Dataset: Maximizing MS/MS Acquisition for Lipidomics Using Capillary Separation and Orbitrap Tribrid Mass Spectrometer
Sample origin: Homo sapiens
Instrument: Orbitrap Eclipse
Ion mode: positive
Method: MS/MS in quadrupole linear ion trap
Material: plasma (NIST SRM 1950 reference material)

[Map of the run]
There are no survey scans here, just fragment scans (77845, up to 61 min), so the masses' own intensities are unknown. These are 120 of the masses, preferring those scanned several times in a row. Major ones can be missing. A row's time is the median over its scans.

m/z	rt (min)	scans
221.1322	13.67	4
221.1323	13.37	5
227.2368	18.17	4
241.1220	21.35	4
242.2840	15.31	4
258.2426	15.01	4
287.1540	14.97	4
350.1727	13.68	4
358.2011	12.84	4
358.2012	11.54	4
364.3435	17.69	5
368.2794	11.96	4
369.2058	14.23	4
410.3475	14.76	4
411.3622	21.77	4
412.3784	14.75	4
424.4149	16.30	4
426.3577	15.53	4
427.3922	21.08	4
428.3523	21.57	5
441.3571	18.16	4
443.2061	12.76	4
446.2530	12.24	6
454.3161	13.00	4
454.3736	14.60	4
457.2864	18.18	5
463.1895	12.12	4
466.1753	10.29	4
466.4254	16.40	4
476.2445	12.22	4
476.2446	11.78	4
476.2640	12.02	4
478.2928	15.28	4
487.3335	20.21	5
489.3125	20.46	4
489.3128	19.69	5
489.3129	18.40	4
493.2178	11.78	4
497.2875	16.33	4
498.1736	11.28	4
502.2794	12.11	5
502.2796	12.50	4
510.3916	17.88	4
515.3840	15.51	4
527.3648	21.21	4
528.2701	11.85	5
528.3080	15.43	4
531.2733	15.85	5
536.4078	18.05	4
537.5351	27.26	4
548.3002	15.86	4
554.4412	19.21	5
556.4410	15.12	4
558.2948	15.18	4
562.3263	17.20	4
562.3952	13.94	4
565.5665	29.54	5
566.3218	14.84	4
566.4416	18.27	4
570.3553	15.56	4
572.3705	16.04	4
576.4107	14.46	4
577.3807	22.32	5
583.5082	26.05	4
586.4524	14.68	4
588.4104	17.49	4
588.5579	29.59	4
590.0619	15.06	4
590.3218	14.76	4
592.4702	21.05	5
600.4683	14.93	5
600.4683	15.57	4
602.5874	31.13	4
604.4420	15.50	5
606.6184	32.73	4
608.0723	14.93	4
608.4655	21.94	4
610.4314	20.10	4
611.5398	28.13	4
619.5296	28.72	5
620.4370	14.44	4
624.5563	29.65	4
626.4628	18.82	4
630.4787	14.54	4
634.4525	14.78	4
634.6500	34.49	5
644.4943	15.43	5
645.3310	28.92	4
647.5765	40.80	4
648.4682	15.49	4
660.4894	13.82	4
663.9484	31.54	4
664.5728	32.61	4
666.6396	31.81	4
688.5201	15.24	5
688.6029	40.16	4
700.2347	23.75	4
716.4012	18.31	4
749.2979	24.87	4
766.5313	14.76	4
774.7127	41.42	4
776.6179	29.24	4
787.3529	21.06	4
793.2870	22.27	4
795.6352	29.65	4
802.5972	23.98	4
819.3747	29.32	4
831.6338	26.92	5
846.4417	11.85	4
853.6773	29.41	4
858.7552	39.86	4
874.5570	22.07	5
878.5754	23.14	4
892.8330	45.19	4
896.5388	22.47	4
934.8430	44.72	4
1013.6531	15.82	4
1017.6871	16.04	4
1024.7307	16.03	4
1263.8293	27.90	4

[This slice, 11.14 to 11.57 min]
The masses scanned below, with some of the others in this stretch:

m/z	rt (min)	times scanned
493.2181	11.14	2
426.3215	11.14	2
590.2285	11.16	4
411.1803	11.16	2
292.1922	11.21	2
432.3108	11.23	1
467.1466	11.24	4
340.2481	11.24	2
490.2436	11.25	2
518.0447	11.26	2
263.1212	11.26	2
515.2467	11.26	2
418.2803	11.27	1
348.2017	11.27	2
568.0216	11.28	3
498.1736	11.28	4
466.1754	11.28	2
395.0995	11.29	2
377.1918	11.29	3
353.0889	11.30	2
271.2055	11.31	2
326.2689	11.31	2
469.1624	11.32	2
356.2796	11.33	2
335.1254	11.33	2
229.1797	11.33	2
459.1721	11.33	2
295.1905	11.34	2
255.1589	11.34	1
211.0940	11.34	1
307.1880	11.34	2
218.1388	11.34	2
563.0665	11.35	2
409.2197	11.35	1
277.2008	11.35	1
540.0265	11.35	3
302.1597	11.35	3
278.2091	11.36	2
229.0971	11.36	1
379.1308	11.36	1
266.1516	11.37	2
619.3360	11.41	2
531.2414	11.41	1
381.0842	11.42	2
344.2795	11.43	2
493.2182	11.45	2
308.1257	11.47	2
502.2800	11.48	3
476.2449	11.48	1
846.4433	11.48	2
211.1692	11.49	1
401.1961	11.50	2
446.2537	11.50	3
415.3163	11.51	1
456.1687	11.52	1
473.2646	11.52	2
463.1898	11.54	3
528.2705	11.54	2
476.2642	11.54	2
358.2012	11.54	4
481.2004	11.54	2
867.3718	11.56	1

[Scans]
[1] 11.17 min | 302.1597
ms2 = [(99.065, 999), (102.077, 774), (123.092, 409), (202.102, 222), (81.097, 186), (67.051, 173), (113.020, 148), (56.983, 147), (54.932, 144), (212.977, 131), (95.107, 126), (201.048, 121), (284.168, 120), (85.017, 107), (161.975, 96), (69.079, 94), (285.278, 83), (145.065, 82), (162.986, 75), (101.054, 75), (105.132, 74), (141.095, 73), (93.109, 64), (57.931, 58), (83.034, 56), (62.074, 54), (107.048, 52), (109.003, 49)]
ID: The ion is C14H24NO6+. This scan alone may not settle the call.

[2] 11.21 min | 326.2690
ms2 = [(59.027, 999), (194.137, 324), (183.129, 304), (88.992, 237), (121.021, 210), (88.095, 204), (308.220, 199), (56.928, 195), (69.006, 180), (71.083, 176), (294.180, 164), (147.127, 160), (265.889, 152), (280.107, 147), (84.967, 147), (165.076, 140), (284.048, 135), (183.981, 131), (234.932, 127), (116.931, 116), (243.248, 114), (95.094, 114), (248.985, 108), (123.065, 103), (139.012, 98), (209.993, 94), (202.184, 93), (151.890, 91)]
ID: Ion formula probably C19H36NO3+. Some main peaks are unassigned, so the spectrum may be mixed.

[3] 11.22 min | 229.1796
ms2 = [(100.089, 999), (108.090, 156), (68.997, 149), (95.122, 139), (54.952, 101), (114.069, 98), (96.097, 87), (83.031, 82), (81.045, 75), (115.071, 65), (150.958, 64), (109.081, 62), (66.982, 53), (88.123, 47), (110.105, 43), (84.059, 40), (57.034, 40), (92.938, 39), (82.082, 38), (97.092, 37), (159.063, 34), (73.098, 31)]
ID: Ion formula probably C13H25O3+. This ion alone may not settle the call.

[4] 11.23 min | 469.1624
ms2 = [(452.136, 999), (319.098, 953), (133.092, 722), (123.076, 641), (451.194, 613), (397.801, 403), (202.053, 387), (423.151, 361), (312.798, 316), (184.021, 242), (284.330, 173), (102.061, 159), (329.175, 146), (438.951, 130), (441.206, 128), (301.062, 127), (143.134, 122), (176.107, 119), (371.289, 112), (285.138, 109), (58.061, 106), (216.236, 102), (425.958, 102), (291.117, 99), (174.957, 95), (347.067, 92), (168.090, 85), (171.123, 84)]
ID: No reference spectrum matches. Formula candidates: C21H29N2O8S+, score 0.30.

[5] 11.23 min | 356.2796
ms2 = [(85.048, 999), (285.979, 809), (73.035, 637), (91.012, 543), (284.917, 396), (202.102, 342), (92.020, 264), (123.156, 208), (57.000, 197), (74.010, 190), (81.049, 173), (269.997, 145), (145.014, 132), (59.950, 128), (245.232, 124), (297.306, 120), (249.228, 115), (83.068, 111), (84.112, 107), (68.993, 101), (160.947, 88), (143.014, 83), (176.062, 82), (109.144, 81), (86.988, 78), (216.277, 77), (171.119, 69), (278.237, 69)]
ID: Ion formula probably C20H38NO4+. This scan alone may not settle the call. Some main peaks are unassigned, so the spectrum may be mixed.

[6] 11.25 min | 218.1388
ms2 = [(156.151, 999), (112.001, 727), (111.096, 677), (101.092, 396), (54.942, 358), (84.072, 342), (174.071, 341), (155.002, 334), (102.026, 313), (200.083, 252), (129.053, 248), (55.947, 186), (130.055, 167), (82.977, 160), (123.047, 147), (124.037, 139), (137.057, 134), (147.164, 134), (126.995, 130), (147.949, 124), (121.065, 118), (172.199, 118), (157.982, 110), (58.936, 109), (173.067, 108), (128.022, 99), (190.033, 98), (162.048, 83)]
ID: Ion formula probably C10H20NO4+. Some main peaks are unassigned, so the spectrum may be mixed.

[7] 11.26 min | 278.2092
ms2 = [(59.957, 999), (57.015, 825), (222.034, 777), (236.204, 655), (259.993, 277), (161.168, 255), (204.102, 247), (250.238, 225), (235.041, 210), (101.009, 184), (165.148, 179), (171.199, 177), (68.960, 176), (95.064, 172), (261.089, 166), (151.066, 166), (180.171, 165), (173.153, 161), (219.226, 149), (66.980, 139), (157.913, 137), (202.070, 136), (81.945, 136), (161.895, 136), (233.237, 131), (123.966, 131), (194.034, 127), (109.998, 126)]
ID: Ion formula probably C15H29NNaO2+. This ion alone may not settle the call. Some main peaks are unassigned, so the spectrum may be mixed.

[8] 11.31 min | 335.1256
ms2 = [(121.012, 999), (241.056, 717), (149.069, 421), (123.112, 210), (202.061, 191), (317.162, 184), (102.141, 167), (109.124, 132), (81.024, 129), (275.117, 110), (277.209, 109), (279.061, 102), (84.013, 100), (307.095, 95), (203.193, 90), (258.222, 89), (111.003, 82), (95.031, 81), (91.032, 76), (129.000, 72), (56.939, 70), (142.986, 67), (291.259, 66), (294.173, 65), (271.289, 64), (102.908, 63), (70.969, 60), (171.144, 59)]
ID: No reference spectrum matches. No confident formula. Mass differences fit C4H8 to 279.061.

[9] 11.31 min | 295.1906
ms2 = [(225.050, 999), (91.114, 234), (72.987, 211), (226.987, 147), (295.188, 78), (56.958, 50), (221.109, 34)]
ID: Likely siloxane background ion. This scan alone may not settle the call. Estimated probability 0.93.

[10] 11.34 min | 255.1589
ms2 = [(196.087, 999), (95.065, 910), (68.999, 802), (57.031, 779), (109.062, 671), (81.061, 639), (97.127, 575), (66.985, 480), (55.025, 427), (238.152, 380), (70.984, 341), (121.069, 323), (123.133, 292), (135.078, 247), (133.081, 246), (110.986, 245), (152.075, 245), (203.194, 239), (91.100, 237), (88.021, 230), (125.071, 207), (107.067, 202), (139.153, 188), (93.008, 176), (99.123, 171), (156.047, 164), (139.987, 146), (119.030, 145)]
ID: Ion formula probably C14H23O4+. This scan alone may not settle the call. Some main peaks are unassigned, so the spectrum may be mixed.

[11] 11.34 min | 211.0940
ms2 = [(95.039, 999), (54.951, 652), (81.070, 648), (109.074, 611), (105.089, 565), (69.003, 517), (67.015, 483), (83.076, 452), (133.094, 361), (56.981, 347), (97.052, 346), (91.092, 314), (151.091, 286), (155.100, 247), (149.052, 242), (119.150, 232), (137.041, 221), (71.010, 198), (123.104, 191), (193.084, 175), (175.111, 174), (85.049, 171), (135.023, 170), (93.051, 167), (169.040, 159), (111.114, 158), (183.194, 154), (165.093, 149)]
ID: Ion formula probably C9H16NaO4+. Some main peaks are unassigned, so the spectrum may be mixed.

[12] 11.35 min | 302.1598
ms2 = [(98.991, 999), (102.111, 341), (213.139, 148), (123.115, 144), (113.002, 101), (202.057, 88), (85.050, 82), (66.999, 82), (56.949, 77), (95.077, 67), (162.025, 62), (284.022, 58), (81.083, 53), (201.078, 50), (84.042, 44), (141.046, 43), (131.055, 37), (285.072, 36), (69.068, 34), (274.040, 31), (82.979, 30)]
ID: The ion is C14H24NO6+. This scan alone may not settle the call. Some main peaks are unassigned, so the spectrum may be mixed.

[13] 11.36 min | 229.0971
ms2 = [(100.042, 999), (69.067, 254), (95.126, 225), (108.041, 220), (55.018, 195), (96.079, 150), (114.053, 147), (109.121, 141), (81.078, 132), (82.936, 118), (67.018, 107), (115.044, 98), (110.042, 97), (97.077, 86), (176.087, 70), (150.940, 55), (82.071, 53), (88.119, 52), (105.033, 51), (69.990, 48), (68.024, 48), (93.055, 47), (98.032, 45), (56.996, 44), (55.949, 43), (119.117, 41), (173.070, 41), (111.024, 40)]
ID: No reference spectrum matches. No confident formula.

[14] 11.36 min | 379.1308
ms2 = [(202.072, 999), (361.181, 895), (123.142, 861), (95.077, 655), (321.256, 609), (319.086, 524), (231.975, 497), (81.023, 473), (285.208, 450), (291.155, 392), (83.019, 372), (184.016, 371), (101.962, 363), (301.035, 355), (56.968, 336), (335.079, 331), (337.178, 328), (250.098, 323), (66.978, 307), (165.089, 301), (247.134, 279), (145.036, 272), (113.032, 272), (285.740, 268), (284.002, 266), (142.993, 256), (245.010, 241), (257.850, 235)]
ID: Ion formula probably C21H24KO4+. This ion alone may not settle the call.

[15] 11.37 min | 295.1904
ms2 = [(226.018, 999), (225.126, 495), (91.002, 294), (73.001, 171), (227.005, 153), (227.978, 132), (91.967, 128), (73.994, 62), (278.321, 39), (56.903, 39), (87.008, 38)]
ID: Ion formula probably C17H27O4+. Some main peaks are unassigned, so the spectrum may be mixed.

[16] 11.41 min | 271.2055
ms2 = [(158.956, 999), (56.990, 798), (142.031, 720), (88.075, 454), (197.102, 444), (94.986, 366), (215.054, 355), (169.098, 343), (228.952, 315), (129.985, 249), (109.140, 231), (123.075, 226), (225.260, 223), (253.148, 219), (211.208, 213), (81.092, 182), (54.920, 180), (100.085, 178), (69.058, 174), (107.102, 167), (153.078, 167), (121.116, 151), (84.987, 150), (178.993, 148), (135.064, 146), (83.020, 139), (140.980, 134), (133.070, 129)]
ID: Ion formula probably C19H27O+. This ion alone may not settle the call. Some main peaks are unassigned, so the spectrum may be mixed.

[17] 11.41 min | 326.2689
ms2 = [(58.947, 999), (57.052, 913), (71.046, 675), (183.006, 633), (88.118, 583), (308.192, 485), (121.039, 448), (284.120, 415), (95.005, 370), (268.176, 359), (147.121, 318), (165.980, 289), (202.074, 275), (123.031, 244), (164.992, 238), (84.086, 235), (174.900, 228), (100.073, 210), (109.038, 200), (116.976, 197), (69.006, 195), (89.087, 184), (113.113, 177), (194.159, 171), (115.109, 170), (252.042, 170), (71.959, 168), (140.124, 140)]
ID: Ion formula probably C19H36NO3+. This scan alone may not settle the call. Some main peaks are unassigned, so the spectrum may be mixed.

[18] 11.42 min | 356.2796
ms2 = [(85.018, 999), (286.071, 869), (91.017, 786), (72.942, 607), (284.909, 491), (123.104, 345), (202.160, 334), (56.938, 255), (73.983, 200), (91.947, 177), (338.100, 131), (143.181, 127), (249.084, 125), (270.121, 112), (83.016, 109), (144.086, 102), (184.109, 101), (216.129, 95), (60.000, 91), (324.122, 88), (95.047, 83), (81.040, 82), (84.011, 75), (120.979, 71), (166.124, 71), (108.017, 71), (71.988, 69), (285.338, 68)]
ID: Ion formula probably C20H38NO4+. Some main peaks are unassigned, so the spectrum may be mixed.

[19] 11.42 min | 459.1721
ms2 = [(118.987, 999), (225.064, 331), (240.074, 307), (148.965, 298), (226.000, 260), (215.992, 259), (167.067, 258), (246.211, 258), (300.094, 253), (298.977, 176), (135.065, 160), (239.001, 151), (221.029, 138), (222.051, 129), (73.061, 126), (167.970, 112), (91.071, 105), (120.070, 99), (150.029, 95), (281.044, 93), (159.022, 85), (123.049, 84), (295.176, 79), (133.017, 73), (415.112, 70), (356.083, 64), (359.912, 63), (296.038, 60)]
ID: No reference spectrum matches. No confident formula. Mass differences fit C12H20O10 to 135.065.

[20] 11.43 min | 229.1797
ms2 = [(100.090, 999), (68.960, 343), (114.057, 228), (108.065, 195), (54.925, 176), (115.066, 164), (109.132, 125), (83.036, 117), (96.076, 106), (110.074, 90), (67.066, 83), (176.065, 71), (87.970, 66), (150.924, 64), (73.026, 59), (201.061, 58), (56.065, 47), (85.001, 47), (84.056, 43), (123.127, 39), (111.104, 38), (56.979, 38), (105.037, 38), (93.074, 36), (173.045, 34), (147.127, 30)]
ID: Ion formula probably C13H25O3+. Some main peaks are unassigned, so the spectrum may be mixed.

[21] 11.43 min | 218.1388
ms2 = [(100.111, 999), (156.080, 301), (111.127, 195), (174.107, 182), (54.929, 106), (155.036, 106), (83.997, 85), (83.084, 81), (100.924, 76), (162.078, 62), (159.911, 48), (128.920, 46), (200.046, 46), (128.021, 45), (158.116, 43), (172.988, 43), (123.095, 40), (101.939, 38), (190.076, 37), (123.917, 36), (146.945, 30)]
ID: The ion is C10H20NO4+. Estimated probability 0.98.
Fragment ions:
  100.111 C6H14N+

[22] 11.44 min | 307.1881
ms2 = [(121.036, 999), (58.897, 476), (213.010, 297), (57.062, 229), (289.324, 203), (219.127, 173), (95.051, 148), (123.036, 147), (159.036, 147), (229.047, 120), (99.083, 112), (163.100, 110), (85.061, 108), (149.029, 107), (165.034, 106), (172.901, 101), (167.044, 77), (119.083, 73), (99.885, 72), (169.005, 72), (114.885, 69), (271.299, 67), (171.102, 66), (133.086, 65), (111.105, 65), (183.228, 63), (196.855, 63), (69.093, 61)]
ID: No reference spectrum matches. No confident formula.

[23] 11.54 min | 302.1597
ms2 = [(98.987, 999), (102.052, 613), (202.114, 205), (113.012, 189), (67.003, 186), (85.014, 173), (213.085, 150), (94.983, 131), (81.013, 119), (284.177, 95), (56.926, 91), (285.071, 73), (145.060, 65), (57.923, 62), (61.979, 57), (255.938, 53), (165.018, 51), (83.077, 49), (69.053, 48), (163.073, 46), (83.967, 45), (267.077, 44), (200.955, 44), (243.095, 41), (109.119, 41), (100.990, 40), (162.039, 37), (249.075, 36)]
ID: The ion is C14H24NO6+. This scan alone may not settle the call.

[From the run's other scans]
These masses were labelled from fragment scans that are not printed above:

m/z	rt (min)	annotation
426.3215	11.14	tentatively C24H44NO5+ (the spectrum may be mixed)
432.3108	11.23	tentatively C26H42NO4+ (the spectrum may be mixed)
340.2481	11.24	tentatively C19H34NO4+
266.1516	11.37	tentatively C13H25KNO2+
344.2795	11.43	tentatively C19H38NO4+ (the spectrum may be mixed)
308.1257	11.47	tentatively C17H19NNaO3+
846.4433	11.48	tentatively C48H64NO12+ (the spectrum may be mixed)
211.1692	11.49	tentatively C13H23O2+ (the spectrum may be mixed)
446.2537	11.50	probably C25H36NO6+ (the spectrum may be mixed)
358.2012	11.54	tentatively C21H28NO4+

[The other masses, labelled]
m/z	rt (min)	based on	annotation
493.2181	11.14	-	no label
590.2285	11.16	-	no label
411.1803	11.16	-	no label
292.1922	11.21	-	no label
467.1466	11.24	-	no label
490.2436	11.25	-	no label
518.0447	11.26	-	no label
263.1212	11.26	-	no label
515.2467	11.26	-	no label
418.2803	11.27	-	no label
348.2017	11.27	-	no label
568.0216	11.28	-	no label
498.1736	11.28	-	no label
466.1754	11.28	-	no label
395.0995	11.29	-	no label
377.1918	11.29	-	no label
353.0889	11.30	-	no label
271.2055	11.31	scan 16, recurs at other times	tentatively C19H27O+ (the spectrum may be mixed) (perhaps background, or a peak's tail)
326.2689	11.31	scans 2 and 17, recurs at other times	tentatively C19H36NO3+ (the spectrum may be mixed) (perhaps background, or a peak's tail)
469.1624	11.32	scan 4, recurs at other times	no label (perhaps background, or a peak's tail)
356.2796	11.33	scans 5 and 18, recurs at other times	tentatively C20H38NO4+ (the spectrum may be mixed) (perhaps background, or a peak's tail)
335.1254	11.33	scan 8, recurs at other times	no label (perhaps background, or a peak's tail)
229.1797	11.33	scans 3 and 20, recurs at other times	tentatively C13H25O3+ (perhaps background, or a peak's tail)
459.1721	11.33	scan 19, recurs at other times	no label (perhaps background, or a peak's tail)
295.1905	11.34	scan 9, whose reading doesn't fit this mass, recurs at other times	no label (perhaps background, or a peak's tail)
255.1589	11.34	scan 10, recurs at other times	tentatively C14H23O4+ (the spectrum may be mixed) (perhaps background, or a peak's tail)
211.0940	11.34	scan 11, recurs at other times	tentatively C9H16NaO4+ (the spectrum may be mixed) (perhaps background, or a peak's tail)
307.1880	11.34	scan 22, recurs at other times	no label (perhaps background, or a peak's tail)
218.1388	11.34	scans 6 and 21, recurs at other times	tentatively C10H20NO4+ (the spectrum may be mixed) (perhaps background, or a peak's tail)
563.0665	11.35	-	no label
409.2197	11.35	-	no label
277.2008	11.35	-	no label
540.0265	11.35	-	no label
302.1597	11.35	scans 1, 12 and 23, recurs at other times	probably C14H24NO6+ (perhaps background, or a peak's tail)
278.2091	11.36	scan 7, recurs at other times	tentatively C15H29NNaO2+ (the spectrum may be mixed) (perhaps background, or a peak's tail)
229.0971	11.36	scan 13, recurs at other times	no label (perhaps background, or a peak's tail)
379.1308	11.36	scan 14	tentatively C21H24KO4+
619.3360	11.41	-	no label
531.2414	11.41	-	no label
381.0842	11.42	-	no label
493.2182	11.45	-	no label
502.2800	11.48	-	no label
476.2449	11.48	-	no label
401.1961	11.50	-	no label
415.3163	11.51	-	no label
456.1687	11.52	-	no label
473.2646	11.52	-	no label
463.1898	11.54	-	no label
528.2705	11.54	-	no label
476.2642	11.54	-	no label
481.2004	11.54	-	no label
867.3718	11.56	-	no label